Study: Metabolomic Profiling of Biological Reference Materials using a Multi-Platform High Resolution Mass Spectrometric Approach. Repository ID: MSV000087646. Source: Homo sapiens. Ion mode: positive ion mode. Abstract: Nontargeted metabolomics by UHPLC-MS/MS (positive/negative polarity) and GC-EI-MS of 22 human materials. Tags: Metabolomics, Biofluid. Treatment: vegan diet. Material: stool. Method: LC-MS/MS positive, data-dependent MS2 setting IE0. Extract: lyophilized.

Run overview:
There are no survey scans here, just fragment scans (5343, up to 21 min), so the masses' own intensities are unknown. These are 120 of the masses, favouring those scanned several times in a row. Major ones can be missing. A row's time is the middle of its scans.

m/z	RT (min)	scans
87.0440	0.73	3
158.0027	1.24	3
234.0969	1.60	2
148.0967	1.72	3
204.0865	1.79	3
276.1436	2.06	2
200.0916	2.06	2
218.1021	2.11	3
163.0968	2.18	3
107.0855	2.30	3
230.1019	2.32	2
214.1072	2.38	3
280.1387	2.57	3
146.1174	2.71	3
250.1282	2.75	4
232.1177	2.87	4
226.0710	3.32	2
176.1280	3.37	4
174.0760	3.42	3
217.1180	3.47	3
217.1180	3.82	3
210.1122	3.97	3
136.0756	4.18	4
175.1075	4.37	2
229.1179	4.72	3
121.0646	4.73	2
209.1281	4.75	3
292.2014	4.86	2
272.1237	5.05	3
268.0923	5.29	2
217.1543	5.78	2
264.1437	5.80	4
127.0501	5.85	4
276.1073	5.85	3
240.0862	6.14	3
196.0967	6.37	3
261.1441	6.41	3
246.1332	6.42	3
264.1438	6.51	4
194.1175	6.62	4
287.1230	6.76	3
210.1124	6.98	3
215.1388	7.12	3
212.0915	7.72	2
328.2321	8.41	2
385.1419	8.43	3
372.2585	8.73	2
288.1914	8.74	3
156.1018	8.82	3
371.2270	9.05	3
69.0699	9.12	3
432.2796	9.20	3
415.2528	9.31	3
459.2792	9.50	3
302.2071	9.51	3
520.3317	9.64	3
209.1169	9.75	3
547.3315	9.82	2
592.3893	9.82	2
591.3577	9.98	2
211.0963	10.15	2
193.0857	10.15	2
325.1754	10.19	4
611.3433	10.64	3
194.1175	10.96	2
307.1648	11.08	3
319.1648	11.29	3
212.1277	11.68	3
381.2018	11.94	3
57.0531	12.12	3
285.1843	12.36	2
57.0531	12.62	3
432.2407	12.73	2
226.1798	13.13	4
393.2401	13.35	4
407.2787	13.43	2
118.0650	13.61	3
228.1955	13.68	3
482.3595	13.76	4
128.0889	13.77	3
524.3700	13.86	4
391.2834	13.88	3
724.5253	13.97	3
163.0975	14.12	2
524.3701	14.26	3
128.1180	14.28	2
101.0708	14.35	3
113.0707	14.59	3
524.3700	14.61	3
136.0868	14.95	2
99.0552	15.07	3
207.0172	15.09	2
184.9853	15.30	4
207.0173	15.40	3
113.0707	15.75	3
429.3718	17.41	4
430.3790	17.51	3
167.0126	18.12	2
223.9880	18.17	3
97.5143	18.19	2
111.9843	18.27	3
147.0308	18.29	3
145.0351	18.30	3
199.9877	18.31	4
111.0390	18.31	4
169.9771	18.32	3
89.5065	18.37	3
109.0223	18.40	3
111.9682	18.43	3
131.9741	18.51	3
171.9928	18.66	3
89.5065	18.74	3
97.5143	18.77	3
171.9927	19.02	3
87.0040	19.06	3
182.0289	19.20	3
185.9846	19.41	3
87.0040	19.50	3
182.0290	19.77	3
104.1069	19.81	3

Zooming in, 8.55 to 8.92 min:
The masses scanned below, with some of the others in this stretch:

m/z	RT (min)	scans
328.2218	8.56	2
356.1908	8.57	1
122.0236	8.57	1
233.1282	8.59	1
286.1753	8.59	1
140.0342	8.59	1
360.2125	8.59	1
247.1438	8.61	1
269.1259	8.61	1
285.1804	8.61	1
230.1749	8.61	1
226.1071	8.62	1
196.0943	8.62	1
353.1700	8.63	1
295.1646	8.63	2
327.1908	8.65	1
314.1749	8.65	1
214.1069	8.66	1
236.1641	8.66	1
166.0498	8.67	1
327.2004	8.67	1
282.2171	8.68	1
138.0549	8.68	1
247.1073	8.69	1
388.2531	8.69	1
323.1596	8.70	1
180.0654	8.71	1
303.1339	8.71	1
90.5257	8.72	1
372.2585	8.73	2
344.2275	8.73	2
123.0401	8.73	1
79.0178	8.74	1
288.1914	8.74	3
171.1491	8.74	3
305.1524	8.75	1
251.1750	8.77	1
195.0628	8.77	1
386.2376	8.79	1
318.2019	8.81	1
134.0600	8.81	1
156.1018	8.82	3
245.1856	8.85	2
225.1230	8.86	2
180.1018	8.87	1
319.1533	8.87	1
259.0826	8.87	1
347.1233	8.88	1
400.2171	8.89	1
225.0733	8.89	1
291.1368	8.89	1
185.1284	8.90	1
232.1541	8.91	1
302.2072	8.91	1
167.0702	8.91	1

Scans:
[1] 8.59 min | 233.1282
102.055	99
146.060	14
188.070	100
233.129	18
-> [M+H]+ of C13H16N2O2, probably 2-(dimethylamino)-3-(1H-indol-3-yl)propanoic acid, CN(C)C(Cc1c[nH]c2ccccc12)C(=O)O. Estimated probability 0.78. Class: Indoles and derivatives.
Peak formulas, by exact mass:
  102.055 C4H8NO2+ (*C(C(=O)O)N(C)C)
  146.060 C9H8NO+ (C4H9NO lost)
  188.070 C11H10NO2+ (C2H7N lost)
  233.129 precursor
Chance of each structure for C13H16N2O2 [M+H]+:
  2-(dimethylamino)-3-(1H-indol-3-yl)propanoic acid, CN(C)C(Cc1c[nH]c2ccccc12)C(=O)O: 0.78
  other: 0.22

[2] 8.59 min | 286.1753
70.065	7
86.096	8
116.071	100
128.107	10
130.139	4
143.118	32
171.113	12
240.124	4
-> Formula candidates: C13H24N3O4+, score 0.29. Fragments with one fitting formula: 171.113 C8H15N2O2+, 143.118 C7H15N2O+, 128.107 C7H14NO+, 116.071 C5H10NO2+, 86.096 C5H12N+, 70.065 C4H8N+.

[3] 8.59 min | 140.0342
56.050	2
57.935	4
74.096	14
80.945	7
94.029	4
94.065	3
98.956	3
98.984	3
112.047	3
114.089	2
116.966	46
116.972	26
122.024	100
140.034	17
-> C6H6NO3+; most likely C6H5NO3 as [M+H]+. No structure assigned. Estimated probability 0.90.
Peak formulas, by exact mass:
  94.029 C5H4NO+ (CH2O2 lost)
  122.024 C6H4NO2+ (H2O lost)
  140.034 precursor
Chance of each structure for C6H5NO3 [M+H]+:
  2-hydroxy-2H-pyridine-5-carboxylic acid, O=C(O)C1=C=NC(O)C=C1: 0.05
  5-formyl-1H-pyrrole-2-carboxylic acid, O=Cc1ccc(C(=O)O)[nH]1: 0.05
  other: 0.90

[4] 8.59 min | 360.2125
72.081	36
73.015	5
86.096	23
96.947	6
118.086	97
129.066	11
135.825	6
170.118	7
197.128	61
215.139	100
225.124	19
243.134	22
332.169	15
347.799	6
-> C16H30N3O6+; most likely C16H29N3O6 as [M+H]+. No structure assigned. Estimated probability 0.96.
Peak formulas, by exact mass:
  72.081 C4H10N+
  86.096 C5H12N+
  118.086 C5H12NO2+
  129.066 C5H9N2O2+
  170.118 C9H16NO2+
  197.128 C10H17N2O2+
  215.139 C10H19N2O3+
  225.124 C11H17N2O3+
  243.134 C11H19N2O4+
Chance of each structure for C16H29N3O6 [M+H]+:
  Glu-Leu-Val, CC(C)CC(NC(=O)C(N)CCC(=O)O)C(=O)NC(C(=O)O)C(C)C: 0.20
  Glu-Ile-Val, CCC(C)C(NC(=O)C(N)CCC(=O)O)C(=O)NC(C(=O)O)C(C)C: 0.07
  other: 0.73

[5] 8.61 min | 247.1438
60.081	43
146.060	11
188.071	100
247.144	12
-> Ion formula C14H19N2O2+; adduct and structure open. Estimated probability 1.00. Class: Carboxylic acids and derivatives.
Peak formulas, by exact mass:
  60.081 C3H10N+
  146.060 C9H8NO+
  188.071 C11H10NO2+ (C3H9N lost)
  247.144 precursor

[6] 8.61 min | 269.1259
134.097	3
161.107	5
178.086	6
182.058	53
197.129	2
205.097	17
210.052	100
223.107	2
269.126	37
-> [M+Na]+ of C14H18N2O2; a weak lead is Hypaphorine, C[N+](C)(C)C(Cc1c[nH]c2ccccc12)C(=O)O or something close to it. Estimated probability 0.59.
Peak formulas, by exact mass:
  161.107 C10H13N2+
  178.086 C10H12NO2+ (C4H6NNa lost)
  182.058 C10H9NNaO+ (C4H9NO lost)
  205.097 C11H13N2O2+ (C3H5Na lost)
  210.052 C11H9NNaO2+ (C3H9N lost)
  269.126 precursor
Chance of each structure:
  3-(1H-indol-3-yl)-2-(propylamino)propanoic acid, CCCNC(Cc1c[nH]c2ccccc12)C(=O)O as [M+Na]+: 0.13
  Hypaphorine, C[N+](C)(C)C(Cc1c[nH]c2ccccc12)C(=O)O as [M+Na]+: 0.13
  other: 0.74

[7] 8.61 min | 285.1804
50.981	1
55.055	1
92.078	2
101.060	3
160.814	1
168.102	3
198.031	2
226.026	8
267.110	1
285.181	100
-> Best ion formula, uncertain: C14H25N2O4+. A better scan would help confirm this.

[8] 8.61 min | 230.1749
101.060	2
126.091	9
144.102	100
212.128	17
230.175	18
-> Ion formula C12H24NO3+; adduct and structure open. Estimated probability 1.00.
Peak formulas, by exact mass:
  126.091 C7H12NO+
  144.102 C7H14NO2+ (C5H10O lost)
  230.175 precursor

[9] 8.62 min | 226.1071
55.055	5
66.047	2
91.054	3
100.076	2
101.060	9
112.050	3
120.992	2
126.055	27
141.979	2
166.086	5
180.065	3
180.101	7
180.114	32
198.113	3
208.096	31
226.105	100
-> Neutral losses: H2O to 208.096, CH2O2 to 180.101, C2H6O to 180.065, C2H4O2 to 166.086. Fragments with one fitting formula: 126.055 C6H8NO2+, 101.060 C5H9O2+, 100.076 C5H10NO+, 91.054 C7H7+, 55.055 C4H7+.

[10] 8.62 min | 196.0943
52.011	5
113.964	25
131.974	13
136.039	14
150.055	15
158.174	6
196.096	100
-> Best ion formula, uncertain: C8H15NNaO3+. Another ion of the same compound would help confirm this.

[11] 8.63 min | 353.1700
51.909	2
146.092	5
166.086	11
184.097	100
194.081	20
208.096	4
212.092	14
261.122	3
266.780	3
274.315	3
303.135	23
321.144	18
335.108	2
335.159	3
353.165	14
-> Best ion formula, uncertain: C17H25N2O6+. Estimated probability 0.51.
Peak formulas, by exact mass:
  166.086 C9H12NO2+
  184.097 C9H14NO3+
  194.081 C10H12NO3+
  208.096 C11H14NO3+
  212.092 C10H14NO4+
  303.135 C16H19N2O4+
  321.144 C16H21N2O5+ (CH4O lost)

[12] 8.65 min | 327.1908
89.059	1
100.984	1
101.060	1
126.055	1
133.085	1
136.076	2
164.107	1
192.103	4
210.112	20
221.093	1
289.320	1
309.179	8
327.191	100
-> Neutral losses: H2O to 309.179. Fragments with one fitting formula: 164.107 C10H14NO+, 136.076 C8H10NO+, 126.055 C6H8NO2+, 89.059 C4H9O2+.

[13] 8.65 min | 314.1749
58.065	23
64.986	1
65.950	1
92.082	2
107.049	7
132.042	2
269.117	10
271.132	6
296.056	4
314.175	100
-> C19H24NO3+; most likely C19H24NO3 as [M]+. No structure assigned. Estimated probability 0.95.
Peak formulas, by exact mass:
  58.065 C3H8N+
  107.049 C7H7O+
  269.117 C17H17O3+ (C2H7N lost)
  271.132 C17H19O3+ (C2H5N lost)
  314.175 precursor
Chance of each structure for C19H24NO3 [M]+:
  Oblongine, COc1ccc2c(c1O)C(Cc1ccc(O)cc1)[N+](C)(C)CC2: 0.19
  Lotusine, COc1cc2c(cc1O)CC[N+](C)(C)C2Cc1ccc(O)cc1: 0.14
  other: 0.67

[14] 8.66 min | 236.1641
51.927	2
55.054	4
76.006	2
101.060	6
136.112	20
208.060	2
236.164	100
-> Ion formula C14H22NO2+; adduct and structure open. Estimated probability 1.00.
Peak formulas, by exact mass:
  55.054 C4H7+
  101.060 C5H9O2+
  136.112 C9H14N+
  236.164 precursor

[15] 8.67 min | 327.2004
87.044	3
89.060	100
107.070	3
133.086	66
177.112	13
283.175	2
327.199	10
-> Ion formula C14H31O8+; adduct and structure open. Estimated probability 1.00. Class: Organooxygen compounds.
Peak formulas, by exact mass:
  89.060 C4H9O2+
  133.086 C6H13O3+
  177.112 C8H17O4+
  327.199 precursor

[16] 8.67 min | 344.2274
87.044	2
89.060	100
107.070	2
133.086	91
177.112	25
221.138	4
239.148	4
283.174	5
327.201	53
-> [M+NH4]+ of C14H30O8: heptaethylene glycol, OCCOCCOCCOCCOCCOCCOCCO. Estimated probability 0.96. Class: Organooxygen compounds.
Peak formulas, by exact mass:
  89.060 C4H9O2+ (*CCOCCO)
  133.086 C6H13O3+ (*CCOCCOCCO)
  177.112 C8H17O4+ (*CCOCCOCCOCCO)
  239.148 C10H23O6+ (*OCCOCCOCCOCCOCCO)
  283.174 C12H27O7+ (*OCCOCCOCCOCCOCCOCCO)
  327.201 C14H31O8+ (NH3 lost)
Chance of each structure for C14H30O8 [M+NH4]+:
  heptaethylene glycol, OCCOCCOCCOCCOCCOCCOCCO: 0.96
  other: 0.04

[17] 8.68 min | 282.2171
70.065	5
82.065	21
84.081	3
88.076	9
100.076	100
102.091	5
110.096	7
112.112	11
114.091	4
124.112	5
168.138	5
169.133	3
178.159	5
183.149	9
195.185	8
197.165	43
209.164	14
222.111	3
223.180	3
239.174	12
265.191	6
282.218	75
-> Ion formula C15H28N3O2+; adduct and structure open. Estimated probability 0.93.
Peak formulas, by exact mass:
  70.065 C4H8N+
  82.065 C5H8N+
  88.076 C4H10NO+
  100.076 C5H10NO+
  102.091 C5H12NO+
  110.096 C7H12N+
  112.112 C7H14N+
  124.112 C8H14N+
  168.138 C10H18NO+
  178.159 C12H20N+
  183.149 C10H19N2O+ (C5H9NO lost)
  195.185 C12H23N2+ (C3H5NO2 lost)
  197.165 C11H21N2O+ (C4H7NO lost)
  209.164 C12H21N2O+ (C3H7NO lost)
  239.174 C13H23N2O2+ (C2H5N lost)
  265.191 C15H25N2O2+ (NH3 lost)
  282.218 precursor

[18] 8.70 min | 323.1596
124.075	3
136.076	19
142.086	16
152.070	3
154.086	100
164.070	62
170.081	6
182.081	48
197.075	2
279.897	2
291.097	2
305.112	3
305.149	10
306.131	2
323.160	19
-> Ion formula C16H23N2O5+; adduct and structure open. Estimated probability 0.95.
Peak formulas, by exact mass:
  136.076 C8H10NO+
  142.086 C7H12NO2+
  154.086 C8H12NO2+
  164.070 C9H10NO2+
  170.081 C8H12NO3+
  182.081 C9H12NO3+
  305.149 C16H21N2O4+ (H2O lost)
  323.160 precursor

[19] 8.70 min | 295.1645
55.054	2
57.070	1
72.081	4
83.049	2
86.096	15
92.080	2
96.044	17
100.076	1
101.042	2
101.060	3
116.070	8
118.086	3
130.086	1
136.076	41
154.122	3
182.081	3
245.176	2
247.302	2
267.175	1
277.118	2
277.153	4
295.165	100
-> C15H23N2O4+; most likely C15H22N2O4 as [M+H]+. No structure assigned. Estimated probability 0.94.
Peak formulas, by exact mass:
  55.054 C4H7+
  72.081 C4H10N+
  83.049 C5H7O+
  86.096 C5H12N+
  96.044 C5H6NO+
  101.060 C5H9O2+
  116.070 C5H10NO2+
  118.086 C5H12NO2+
  136.076 C8H10NO+
  154.122 C9H16NO+
  182.081 C9H12NO3+
  295.165 precursor
Chance of each structure for C15H22N2O4 [M+H]+:
  H-Tyr-Ile-OH, CCC(C)C(NC(=O)C(N)Cc1ccc(O)cc1)C(=O)O: 0.11
  H-Tyr-Leu-OH, CC(C)CC(NC(=O)C(N)Cc1ccc(O)cc1)C(=O)O: 0.10
  other: 0.79

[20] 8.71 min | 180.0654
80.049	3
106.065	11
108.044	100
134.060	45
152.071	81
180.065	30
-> Ion formula C9H10NO3+; adduct and structure open. Estimated probability 1.00.
Peak formulas, by exact mass:
  106.065 C7H8N+ (C2H2O3 lost)
  108.044 C6H6NO+ (C3H4O2 lost)
  134.060 C8H8NO+ (CH2O2 lost)
  152.071 C8H10NO2+ (CO lost)
  180.065 precursor
Chance of each structure:
  alapyridaine, CC(C(=O)[O-])[n+]1cc(O)ccc1CO as [M+H-H2O]+: 0.04
  2-[2-formyl-5-(hydroxymethyl)pyrrol-1-yl]propanoic acid, CC(C(=O)O)n1c(C=O)ccc1CO as [M+H-H2O]+ (in silico): 0.04
  CC1C(=O)OCc2ccc(C=O)n21 as [M+H]+: 0.03
  other: 0.89

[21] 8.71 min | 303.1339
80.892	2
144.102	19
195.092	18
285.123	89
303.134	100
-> C16H19N2O4+; most likely C16H18N2O4 as [M+H]+. No structure assigned. Estimated probability 0.80.
Peak formulas, by exact mass:
  144.102 C7H14NO2+
  195.092 C13H11N2+
  285.123 C16H17N2O3+ (H2O lost)
  303.134 precursor

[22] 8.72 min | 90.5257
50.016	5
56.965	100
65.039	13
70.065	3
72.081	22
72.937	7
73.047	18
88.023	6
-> No confident match or formula.

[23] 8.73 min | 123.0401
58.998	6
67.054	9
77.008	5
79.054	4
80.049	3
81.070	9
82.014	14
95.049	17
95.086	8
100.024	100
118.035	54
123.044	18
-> Reads as magnesium adduct ion (MgC4H7N2O+). Estimated probability 0.92.

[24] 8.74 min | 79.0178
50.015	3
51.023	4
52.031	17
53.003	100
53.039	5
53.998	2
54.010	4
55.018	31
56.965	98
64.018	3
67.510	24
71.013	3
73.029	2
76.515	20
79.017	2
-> Ion formula C5H3O+; adduct and structure open. May be an in-source fragment.

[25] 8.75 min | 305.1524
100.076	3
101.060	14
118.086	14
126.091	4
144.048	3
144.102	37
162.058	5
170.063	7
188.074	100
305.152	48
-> C13H25N2O4S+; most likely C13H24N2O4S as [M+H]+. No structure assigned. A better scan would help confirm this. Estimated probability 0.74.
Peak formulas, by exact mass:
  101.060 C5H9O2+
  118.086 C5H12NO2+
  144.102 C7H14NO2+
  162.058 C6H12NO2S+
  170.063 C8H12NOS+
  188.074 C8H14NO2S+
  305.152 precursor

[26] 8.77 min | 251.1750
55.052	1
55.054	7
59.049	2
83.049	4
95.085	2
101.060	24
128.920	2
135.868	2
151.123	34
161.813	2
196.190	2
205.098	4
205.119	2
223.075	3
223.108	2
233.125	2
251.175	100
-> Ion formula C14H23N2O2+; adduct and structure open. Estimated probability 0.99.
Peak formulas, by exact mass:
  55.054 C4H7+
  59.049 C3H7O+
  83.049 C5H7O+
  95.085 C7H11+
  101.060 C5H9O2+
  151.123 C9H15N2+
  251.175 precursor

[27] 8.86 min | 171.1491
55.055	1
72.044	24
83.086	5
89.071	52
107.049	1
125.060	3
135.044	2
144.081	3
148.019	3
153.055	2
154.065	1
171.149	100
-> C9H19N2O+; most likely C9H18N2O as [M+H]+. No structure assigned. Estimated probability 0.88.
Peak formulas, by exact mass:
  72.044 C3H6NO+ (C6H13N lost)
  83.086 C6H11+ (C3H8N2O lost)
  89.071 C3H9N2O+ (C6H10 lost)
  171.149 precursor
Chance of each structure for C9H18N2O [M+H]+:
  3-Cyclohexyl-1,1-dimethylurea, CN(C)C(=O)NC1CCCCC1: 0.27
  other: 0.73

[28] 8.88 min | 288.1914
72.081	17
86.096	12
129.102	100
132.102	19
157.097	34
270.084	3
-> C13H26N3O4+; most likely C13H25N3O4 as [M+H]+. No structure assigned. Estimated probability 0.99. Class: Carboxylic acids and derivatives.
Peak formulas, by exact mass:
  72.081 C4H10N+
  86.096 C5H12N+
  129.102 C6H13N2O+
  132.102 C6H14NO2+
  157.097 C7H13N2O2+
Chance of each structure for C13H25N3O4 [M+H]+:
  Gly-Val-Leu, CC(C)CC(NC(=O)C(NC(=O)CN)C(C)C)C(=O)O: 0.32
  Gly-Val-Ile, CCC(C)C(NC(=O)C(NC(=O)CN)C(C)C)C(=O)O: 0.07
  other: 0.61

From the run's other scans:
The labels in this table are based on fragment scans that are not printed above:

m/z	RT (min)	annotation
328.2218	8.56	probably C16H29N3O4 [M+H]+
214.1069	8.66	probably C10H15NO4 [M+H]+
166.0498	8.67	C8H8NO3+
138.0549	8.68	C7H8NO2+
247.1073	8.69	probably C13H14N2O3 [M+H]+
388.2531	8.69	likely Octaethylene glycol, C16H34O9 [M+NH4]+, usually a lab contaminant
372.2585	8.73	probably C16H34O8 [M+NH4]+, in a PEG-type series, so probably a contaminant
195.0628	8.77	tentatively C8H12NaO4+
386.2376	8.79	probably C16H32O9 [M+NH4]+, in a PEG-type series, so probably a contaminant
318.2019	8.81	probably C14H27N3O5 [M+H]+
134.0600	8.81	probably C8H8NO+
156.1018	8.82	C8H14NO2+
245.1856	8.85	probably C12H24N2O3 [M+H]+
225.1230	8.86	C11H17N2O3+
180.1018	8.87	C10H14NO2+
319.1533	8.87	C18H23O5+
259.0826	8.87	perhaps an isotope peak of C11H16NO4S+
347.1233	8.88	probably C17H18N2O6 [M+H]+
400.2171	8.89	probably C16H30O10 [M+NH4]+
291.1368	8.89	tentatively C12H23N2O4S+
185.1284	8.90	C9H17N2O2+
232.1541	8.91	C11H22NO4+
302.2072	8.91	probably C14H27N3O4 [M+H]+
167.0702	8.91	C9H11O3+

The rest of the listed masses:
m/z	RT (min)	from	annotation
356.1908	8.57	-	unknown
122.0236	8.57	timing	probably [M+H-H2O]+ of the molecule that gives 140.0342 (C6H5NO3)
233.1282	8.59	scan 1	likely 2-(dimethylamino)-3-(1H-indol-3-yl)propanoic acid, C13H16N2O2 [M+H]+
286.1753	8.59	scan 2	unknown
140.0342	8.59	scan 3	probably C6H5NO3 [M+H]+
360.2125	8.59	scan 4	probably C16H29N3O6 [M+H]+
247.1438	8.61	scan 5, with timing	probably [M+H]+ of the molecule that gives 269.1259 (tentatively Hypaphorine or an isomer)
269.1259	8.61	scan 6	tentatively Hypaphorine or an isomer, C14H18N2O2 [M+Na]+
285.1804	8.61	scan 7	tentatively C14H25N2O4+
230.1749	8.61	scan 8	C12H24NO3+
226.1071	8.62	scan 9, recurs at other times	unknown (perhaps background, or a peak's tail)
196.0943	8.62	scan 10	tentatively C8H15NNaO3+
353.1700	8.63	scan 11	tentatively C17H25N2O6+
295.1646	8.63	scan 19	probably C15H22N2O4 [M+H]+
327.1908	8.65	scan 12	unknown
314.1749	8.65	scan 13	probably C19H24NO3 [M]+
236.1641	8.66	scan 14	C14H22NO2+
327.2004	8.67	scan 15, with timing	probably [M+H]+ of the molecule that gives 344.2275 (heptaethylene glycol), usually a lab contaminant
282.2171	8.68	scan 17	C15H28N3O2+
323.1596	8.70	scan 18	C16H23N2O5+
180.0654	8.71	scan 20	C9H10NO3+
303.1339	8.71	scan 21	probably C16H18N2O4 [M+H]+
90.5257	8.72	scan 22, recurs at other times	unknown (perhaps background, or a peak's tail)
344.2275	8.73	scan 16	heptaethylene glycol, C14H30O8 [M+NH4]+, usually a lab contaminant
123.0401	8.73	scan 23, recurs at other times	probably a magnesium adduct ion (perhaps background, or a peak's tail)
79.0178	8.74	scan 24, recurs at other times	probably C5H3O+ (perhaps background, or a peak's tail)
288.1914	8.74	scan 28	probably C13H25N3O4 [M+H]+
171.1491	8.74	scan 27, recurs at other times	probably C9H18N2O [M+H]+ (perhaps background, or a peak's tail)
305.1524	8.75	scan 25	probably C13H24N2O4S [M+H]+
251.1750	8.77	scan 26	C14H23N2O2+
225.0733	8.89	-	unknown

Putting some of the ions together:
- At 8.59 min, 2 masses probably come from one molecule, C6H5NO3: 140.0342 [M+H]+ and 122.0236 [M+H-H2O]+.
- At 8.61 min, 2 masses probably come from one molecule, tentatively Hypaphorine or an isomer (C14H18N2O2): 269.1259 [M+Na]+ and 247.1438 [M+H]+.
- At 8.73 min, 2 masses probably come from one molecule, heptaethylene glycol (C14H30O8), usually a lab contaminant: 344.2275 [M+NH4]+ and 327.2004 [M+H]+.